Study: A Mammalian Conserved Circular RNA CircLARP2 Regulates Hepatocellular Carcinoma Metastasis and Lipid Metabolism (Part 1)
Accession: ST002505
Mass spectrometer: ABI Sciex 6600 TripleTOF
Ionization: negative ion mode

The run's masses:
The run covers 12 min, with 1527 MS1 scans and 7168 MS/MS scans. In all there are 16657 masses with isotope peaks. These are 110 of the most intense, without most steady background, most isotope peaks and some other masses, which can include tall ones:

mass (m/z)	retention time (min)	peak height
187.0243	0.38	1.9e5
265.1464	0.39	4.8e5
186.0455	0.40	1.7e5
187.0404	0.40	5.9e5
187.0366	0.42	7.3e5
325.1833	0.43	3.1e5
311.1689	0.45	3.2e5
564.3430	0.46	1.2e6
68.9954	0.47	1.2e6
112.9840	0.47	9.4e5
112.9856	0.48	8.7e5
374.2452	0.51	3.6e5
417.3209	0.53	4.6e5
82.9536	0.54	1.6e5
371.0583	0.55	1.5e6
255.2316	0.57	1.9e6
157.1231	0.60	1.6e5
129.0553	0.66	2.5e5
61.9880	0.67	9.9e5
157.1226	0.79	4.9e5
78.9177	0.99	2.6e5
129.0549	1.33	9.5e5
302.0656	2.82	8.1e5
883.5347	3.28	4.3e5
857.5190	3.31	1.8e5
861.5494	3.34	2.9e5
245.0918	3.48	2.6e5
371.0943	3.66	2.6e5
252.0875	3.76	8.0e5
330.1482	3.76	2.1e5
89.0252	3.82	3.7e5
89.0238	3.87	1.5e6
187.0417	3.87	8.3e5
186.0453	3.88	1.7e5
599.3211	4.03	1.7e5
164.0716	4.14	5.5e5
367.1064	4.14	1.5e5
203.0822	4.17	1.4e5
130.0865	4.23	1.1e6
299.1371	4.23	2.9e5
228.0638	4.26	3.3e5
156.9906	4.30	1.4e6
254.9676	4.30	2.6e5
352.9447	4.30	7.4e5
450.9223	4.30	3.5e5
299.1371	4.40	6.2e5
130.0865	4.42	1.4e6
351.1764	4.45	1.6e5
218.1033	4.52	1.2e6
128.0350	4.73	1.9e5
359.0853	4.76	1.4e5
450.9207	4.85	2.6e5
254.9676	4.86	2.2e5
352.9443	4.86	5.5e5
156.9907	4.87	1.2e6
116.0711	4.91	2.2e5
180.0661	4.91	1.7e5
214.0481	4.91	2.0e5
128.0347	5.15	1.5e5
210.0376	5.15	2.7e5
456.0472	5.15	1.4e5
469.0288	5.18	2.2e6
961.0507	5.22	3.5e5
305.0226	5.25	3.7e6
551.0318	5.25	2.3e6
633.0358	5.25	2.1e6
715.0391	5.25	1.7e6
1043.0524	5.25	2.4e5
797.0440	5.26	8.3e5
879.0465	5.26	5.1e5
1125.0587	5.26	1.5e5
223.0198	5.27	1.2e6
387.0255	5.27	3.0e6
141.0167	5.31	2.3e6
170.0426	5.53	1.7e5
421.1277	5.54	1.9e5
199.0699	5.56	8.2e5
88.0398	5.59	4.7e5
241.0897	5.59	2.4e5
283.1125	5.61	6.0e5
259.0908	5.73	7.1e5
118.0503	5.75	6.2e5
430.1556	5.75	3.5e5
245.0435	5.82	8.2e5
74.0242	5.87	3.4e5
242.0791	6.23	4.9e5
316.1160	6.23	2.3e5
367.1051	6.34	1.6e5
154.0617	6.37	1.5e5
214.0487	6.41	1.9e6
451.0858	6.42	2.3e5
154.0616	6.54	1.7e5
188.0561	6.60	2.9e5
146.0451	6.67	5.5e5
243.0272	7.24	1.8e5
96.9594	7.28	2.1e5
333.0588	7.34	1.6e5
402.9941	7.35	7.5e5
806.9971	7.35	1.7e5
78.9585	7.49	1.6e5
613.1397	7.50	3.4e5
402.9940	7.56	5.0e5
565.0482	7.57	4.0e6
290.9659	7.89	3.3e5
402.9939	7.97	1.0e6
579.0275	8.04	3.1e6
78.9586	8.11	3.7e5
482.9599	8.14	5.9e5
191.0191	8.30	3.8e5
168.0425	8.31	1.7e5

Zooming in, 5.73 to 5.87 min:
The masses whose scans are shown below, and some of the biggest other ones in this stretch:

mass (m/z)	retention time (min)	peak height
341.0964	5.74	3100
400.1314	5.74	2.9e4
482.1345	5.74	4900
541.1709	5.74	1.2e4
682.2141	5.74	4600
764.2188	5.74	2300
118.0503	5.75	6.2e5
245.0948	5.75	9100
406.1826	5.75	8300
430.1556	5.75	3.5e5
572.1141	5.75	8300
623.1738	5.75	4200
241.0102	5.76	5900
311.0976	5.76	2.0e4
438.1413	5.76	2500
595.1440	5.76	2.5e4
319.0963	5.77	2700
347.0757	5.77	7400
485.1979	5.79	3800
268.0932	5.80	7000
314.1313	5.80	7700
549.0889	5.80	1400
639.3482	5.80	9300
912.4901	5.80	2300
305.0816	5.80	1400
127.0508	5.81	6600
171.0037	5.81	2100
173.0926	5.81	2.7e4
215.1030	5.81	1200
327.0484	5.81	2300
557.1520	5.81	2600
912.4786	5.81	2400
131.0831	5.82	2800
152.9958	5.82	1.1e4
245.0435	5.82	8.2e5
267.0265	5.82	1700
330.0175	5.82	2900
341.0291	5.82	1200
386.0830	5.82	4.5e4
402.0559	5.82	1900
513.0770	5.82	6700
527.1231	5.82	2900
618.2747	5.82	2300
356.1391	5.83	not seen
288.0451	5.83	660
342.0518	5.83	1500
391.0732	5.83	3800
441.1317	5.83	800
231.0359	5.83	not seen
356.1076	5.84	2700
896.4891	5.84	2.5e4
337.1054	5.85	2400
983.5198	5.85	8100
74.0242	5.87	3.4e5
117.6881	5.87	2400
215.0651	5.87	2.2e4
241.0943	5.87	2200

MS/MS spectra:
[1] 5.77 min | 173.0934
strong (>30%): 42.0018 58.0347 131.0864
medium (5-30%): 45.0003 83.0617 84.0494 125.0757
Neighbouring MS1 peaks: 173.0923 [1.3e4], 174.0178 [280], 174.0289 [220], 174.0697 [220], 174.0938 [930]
The ion is C7H13N2O3-. Some main peaks are unassigned, so the spectrum may be mixed.

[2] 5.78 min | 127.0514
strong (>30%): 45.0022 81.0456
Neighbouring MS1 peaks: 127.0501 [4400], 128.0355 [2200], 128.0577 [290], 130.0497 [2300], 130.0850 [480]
Ion formula probably C5H7N2O2-. A better scan would help confirm this. (p = 0.76).
Peak assignments:
81.0456 C4H5N2-

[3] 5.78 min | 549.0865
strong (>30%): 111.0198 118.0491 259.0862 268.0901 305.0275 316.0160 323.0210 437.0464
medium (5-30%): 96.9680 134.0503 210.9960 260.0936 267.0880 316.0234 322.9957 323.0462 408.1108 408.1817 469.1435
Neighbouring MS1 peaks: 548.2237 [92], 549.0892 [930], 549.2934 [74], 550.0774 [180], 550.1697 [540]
Tentatively Uridylyl-(3',5')-uridine, O=c1ccn(C2OC(COP(=O)(O)OC3C(CO)OC(n4ccc(=O)[nH]c4=O)C3O)C(O)C2O)c(=O)[nH]1 (C18H23N4O14P, [M-H]-). (p = 0.56).
Peak assignments:
111.0198 C4H3N2O2-
Structure candidates for C18H23N4O14P [M-H]-, most likely first:
Uridylyl-(3',5')-uridine, O=c1ccn(C2OC(COP(=O)(O)OC3C(CO)OC(n4ccc(=O)[nH]c4=O)C3O)C(O)C2O)c(=O)[nH]1, p=56%
other, p=44%

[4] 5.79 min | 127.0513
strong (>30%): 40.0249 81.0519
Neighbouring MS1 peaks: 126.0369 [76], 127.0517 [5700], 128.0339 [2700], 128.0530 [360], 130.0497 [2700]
Ion formula probably C5H7N2O2-. A better scan would help confirm this. Some main peaks are unassigned, so the spectrum may be mixed.

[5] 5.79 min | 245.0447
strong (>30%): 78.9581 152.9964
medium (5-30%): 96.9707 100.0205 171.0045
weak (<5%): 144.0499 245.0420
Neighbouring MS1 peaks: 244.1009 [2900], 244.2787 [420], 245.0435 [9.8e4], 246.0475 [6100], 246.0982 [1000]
The ion is C6H14O8P-. (p = 1.00).
Peak assignments:
245.0420 precursor
152.9964 C3H6O5P-
96.9707 H2O4P-
78.9581 O3P-

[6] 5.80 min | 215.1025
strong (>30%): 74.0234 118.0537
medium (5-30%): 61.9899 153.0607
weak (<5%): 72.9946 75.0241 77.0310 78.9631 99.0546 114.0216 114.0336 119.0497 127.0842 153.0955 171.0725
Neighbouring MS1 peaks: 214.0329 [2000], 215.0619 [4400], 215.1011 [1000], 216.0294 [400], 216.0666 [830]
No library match. Ranked ion formulas (unconfirmed): C9H15N2O4-, score 0.14. Low-mass fragments fit 74.0234 C2H4NO2-. Commonly read as 74.0234 (glycinate), though other structures fit. The spectrum may be mixed.

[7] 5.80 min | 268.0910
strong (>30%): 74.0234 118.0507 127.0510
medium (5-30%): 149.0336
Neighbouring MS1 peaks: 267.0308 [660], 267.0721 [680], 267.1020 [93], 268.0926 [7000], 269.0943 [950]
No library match. No formula scored well. Low-mass fragments fit 118.0507 C4H8NO3-, 74.0234 C2H4NO2-. Commonly read as 74.0234 (glycinate), though other structures fit.

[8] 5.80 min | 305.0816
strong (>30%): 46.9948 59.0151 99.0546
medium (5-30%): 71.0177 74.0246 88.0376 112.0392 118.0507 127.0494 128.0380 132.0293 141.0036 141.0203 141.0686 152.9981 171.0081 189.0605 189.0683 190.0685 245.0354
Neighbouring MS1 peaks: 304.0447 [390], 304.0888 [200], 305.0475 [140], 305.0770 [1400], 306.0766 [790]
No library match. No formula scored well. Low-mass fragments fit 118.0507 C4H8NO3-, 74.0246 C2H4NO2-, 59.0151 C2H3O2-.

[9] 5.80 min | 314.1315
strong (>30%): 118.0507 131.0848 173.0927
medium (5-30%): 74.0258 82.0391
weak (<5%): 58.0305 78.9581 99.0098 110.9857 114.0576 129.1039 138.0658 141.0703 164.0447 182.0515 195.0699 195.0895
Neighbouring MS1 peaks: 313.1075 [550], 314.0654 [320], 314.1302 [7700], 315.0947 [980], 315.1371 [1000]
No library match. No formula scored well. Low-mass fragments fit 118.0507 C4H8NO3-, 74.0258 C2H4NO2-. Commonly read as 74.0258 (glycinate), though other structures fit.

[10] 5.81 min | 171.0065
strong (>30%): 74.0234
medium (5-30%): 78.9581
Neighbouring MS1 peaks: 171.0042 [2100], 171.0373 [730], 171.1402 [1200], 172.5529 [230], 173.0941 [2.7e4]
The ion is C3H8O6P-. Another ion of the same compound would help confirm this. Some main peaks are unassigned, so the spectrum may be mixed. The spectrum may be mixed.

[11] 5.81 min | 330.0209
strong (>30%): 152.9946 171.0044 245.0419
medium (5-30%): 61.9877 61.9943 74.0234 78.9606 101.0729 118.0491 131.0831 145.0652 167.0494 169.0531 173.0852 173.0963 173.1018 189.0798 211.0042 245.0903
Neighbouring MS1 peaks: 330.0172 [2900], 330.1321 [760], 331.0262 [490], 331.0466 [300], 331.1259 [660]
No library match. Ranked ion formulas (unconfirmed): C11H12N3O5S2-, score 0.09. Low-mass fragments fit 101.0729 C4H9N2O-, 74.0234 C2H4NO2-.

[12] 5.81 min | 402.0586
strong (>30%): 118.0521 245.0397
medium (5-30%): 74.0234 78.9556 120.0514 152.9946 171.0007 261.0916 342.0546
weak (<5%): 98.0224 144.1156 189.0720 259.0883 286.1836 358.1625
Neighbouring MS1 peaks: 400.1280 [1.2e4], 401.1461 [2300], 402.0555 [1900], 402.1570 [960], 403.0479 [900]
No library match. Ranked ion formulas (unconfirmed): C18H16N3O4S2-, score 0.59. Top candidate: [M-H]- of C18H17N3O4S2. Assuming C18H16N3O4S2-: fragments: 342.0546 C16H12N3O4S-, 245.0397 C12H9N2O2S-, 118.0521 C4H8NO3-, 74.0234 C2H4NO2-.

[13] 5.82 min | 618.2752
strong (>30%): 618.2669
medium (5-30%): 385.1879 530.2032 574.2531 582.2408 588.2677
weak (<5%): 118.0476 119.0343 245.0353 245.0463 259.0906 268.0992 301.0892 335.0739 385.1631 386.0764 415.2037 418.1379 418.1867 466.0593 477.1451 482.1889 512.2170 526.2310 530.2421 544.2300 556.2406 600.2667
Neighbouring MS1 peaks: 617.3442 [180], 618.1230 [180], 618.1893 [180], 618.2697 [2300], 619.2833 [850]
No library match. No formula scored well. Neutral losses: H2O to 600.2667.

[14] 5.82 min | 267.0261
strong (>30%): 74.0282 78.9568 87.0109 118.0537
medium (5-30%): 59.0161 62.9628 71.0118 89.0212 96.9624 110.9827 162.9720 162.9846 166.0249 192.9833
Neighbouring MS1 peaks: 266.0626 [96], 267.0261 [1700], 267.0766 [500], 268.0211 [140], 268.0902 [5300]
Appears at about the same time as scan 5, and together they fit one molecule, C6H15O8P, as [M-H]- there and [M+Na-2H]- here. That would make the ion C6H13NaO8P-.

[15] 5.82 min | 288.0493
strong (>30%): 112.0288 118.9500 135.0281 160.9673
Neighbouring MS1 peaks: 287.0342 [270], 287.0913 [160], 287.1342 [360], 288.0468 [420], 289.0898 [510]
Ion formula probably C8H11N5O5P-. Another ion of the same compound would help confirm this.

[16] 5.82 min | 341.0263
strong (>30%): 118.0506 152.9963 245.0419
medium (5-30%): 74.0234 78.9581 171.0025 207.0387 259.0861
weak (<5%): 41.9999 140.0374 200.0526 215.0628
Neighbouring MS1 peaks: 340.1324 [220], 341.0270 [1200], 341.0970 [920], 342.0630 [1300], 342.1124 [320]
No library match. Ranked ion formulas (unconfirmed): C13H13N2O5S2-, score 0.18. Low-mass fragments fit 118.0506 C4H8NO3-, 74.0234 C2H4NO2-. Commonly read as 74.0234 (glycinate), though other structures fit. The spectrum may be mixed.

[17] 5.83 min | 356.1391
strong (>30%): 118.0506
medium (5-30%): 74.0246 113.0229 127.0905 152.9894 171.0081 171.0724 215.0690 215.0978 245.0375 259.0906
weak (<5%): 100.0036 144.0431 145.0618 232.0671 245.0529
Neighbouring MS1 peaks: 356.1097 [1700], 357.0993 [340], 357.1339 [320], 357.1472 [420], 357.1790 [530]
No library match. No formula scored well. Low-mass fragments fit 118.0506 C4H8NO3-, 74.0246 C2H4NO2-. Commonly read as 74.0246 (glycinate), though other structures fit.

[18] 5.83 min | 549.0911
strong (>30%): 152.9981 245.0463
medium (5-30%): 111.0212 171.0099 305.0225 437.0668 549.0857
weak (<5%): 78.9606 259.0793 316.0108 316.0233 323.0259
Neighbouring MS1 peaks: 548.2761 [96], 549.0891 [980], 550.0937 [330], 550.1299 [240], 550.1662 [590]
Tentatively Uridylyl-(3',5')-uridine, O=c1ccn(C2OC(COP(=O)(O)OC3C(CO)OC(n4ccc(=O)[nH]c4=O)C3O)C(O)C2O)c(=O)[nH]1 (C18H23N4O14P, [M-H]-). (p = 0.55). Class: Pyrimidine nucleotides. A better scan would help confirm this.
Structure candidates for C18H23N4O14P [M-H]-, most likely first:
Uridylyl-(3',5')-uridine, O=c1ccn(C2OC(COP(=O)(O)OC3C(CO)OC(n4ccc(=O)[nH]c4=O)C3O)C(O)C2O)c(=O)[nH]1, p=55%
O=c1ccn(C2OC(COP(=O)(O)OC3C(O)C(CO)OC3n3ccc(=O)[nH]c3=O)C(O)C2O)c(=O)[nH]1, p=10%
O=c1ccn(C2OC(COP(=O)(O)OCC3OC(n4ccc(=O)[nH]c4=O)C(O)C3O)C(O)C2O)c(=O)[nH]1, p=3%
other, p=32%

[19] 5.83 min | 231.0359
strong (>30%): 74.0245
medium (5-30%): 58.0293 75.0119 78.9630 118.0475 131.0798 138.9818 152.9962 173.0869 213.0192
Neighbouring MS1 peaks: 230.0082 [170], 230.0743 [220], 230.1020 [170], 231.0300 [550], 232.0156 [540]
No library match. No formula scored well. Low-mass fragments fit 74.0245 C2H4NO2-. Commonly read as 74.0245 (glycinate), though other structures fit.

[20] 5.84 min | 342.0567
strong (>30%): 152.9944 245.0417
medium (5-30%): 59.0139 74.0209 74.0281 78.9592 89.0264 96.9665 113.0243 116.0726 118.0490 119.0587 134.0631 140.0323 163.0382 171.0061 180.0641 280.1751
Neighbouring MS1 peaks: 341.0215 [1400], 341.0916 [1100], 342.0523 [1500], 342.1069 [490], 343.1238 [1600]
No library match. No formula scored well. Low-mass fragments fit 116.0726 C5H10NO2-, 113.0243 C5H5O3-, 59.0139 C2H3O2-.

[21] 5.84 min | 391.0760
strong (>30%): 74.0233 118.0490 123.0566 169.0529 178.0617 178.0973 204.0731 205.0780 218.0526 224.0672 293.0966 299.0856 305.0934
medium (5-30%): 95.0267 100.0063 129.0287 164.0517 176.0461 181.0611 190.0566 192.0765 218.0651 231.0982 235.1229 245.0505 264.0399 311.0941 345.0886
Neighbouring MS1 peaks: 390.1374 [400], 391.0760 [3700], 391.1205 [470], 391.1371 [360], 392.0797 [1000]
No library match. No formula scored well. Neutral losses: H3PO4 to 293.0966. Low-mass fragments fit 74.0233 C2H4NO2-. Commonly read as 74.0233 (glycinate), though other structures fit.

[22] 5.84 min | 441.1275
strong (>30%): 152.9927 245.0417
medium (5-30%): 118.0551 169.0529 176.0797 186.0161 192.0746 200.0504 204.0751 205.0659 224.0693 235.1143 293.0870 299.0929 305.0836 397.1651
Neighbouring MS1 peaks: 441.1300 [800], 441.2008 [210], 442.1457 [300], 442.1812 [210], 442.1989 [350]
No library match. Ranked ion formulas (unconfirmed): C17H21N4O10-, score 0.32.

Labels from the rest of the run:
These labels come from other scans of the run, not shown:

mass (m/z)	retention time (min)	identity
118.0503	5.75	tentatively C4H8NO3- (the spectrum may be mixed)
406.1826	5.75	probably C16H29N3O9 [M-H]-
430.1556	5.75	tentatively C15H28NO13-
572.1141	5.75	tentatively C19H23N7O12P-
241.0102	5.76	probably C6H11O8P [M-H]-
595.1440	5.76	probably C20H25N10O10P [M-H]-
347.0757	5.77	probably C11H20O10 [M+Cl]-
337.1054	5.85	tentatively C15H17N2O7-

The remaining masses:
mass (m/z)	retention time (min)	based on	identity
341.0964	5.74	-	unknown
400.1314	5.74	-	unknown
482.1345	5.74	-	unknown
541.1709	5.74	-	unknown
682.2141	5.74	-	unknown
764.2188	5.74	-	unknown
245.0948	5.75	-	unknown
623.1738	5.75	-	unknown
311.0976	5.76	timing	probably [M-H]- of the molecule that gives 347.0757 (C11H20O10)
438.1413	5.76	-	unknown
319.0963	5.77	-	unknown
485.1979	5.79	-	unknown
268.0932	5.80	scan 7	unknown
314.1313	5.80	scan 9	unknown
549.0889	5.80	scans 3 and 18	tentatively Uridylyl-(3',5')-uridine, C18H23N4O14P [M-H]-
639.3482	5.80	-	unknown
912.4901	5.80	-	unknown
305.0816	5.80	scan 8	unknown
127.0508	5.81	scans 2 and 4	tentatively C5H7N2O2-
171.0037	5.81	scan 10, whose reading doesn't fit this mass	unknown
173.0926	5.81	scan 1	probably C7H13N2O3- (the spectrum may be mixed)
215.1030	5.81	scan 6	unknown
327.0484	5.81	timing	probably [M-H+CH3COONa]- of the molecule that gives 245.0435 (C6H15O8P)
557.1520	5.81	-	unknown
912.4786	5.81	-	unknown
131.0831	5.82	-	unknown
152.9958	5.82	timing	probably an in-source fragment of the molecule that gives 245.0435 (C6H15O8P)
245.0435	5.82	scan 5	C6H14O8P-, which with 267.0265, 327.0484, 513.0770 and 152.9958 fits [M-H]- of C6H15O8P
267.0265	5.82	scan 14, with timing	probably [M+Na-2H]- of the molecule that gives 245.0435 (C6H15O8P)
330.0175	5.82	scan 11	unknown
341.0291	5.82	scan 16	unknown
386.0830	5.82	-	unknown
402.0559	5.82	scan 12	unknown
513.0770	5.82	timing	probably [2M+Na-2H]- of the molecule that gives 245.0435 (C6H15O8P)
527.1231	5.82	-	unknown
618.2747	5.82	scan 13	unknown
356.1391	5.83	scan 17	unknown
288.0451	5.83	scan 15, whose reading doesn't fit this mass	unknown
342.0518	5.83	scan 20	unknown
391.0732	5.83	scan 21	unknown
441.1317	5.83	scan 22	unknown
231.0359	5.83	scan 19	unknown
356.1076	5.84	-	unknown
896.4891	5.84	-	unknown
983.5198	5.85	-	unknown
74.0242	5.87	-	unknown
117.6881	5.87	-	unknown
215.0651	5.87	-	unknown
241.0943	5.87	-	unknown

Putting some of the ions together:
- At 5.77 min, 2 masses probably come from one molecule, C11H20O10: 347.0757 [M+Cl]- and 311.0976 [M-H]-.
- At 5.82 min, 5 masses probably come from one molecule, C6H15O8P: 245.0435 [M-H]-, 267.0265 [M+Na-2H]-, 327.0484 [M-H+CH3COONa]-, 513.0770 [2M+Na-2H]- and 152.9958 fragment.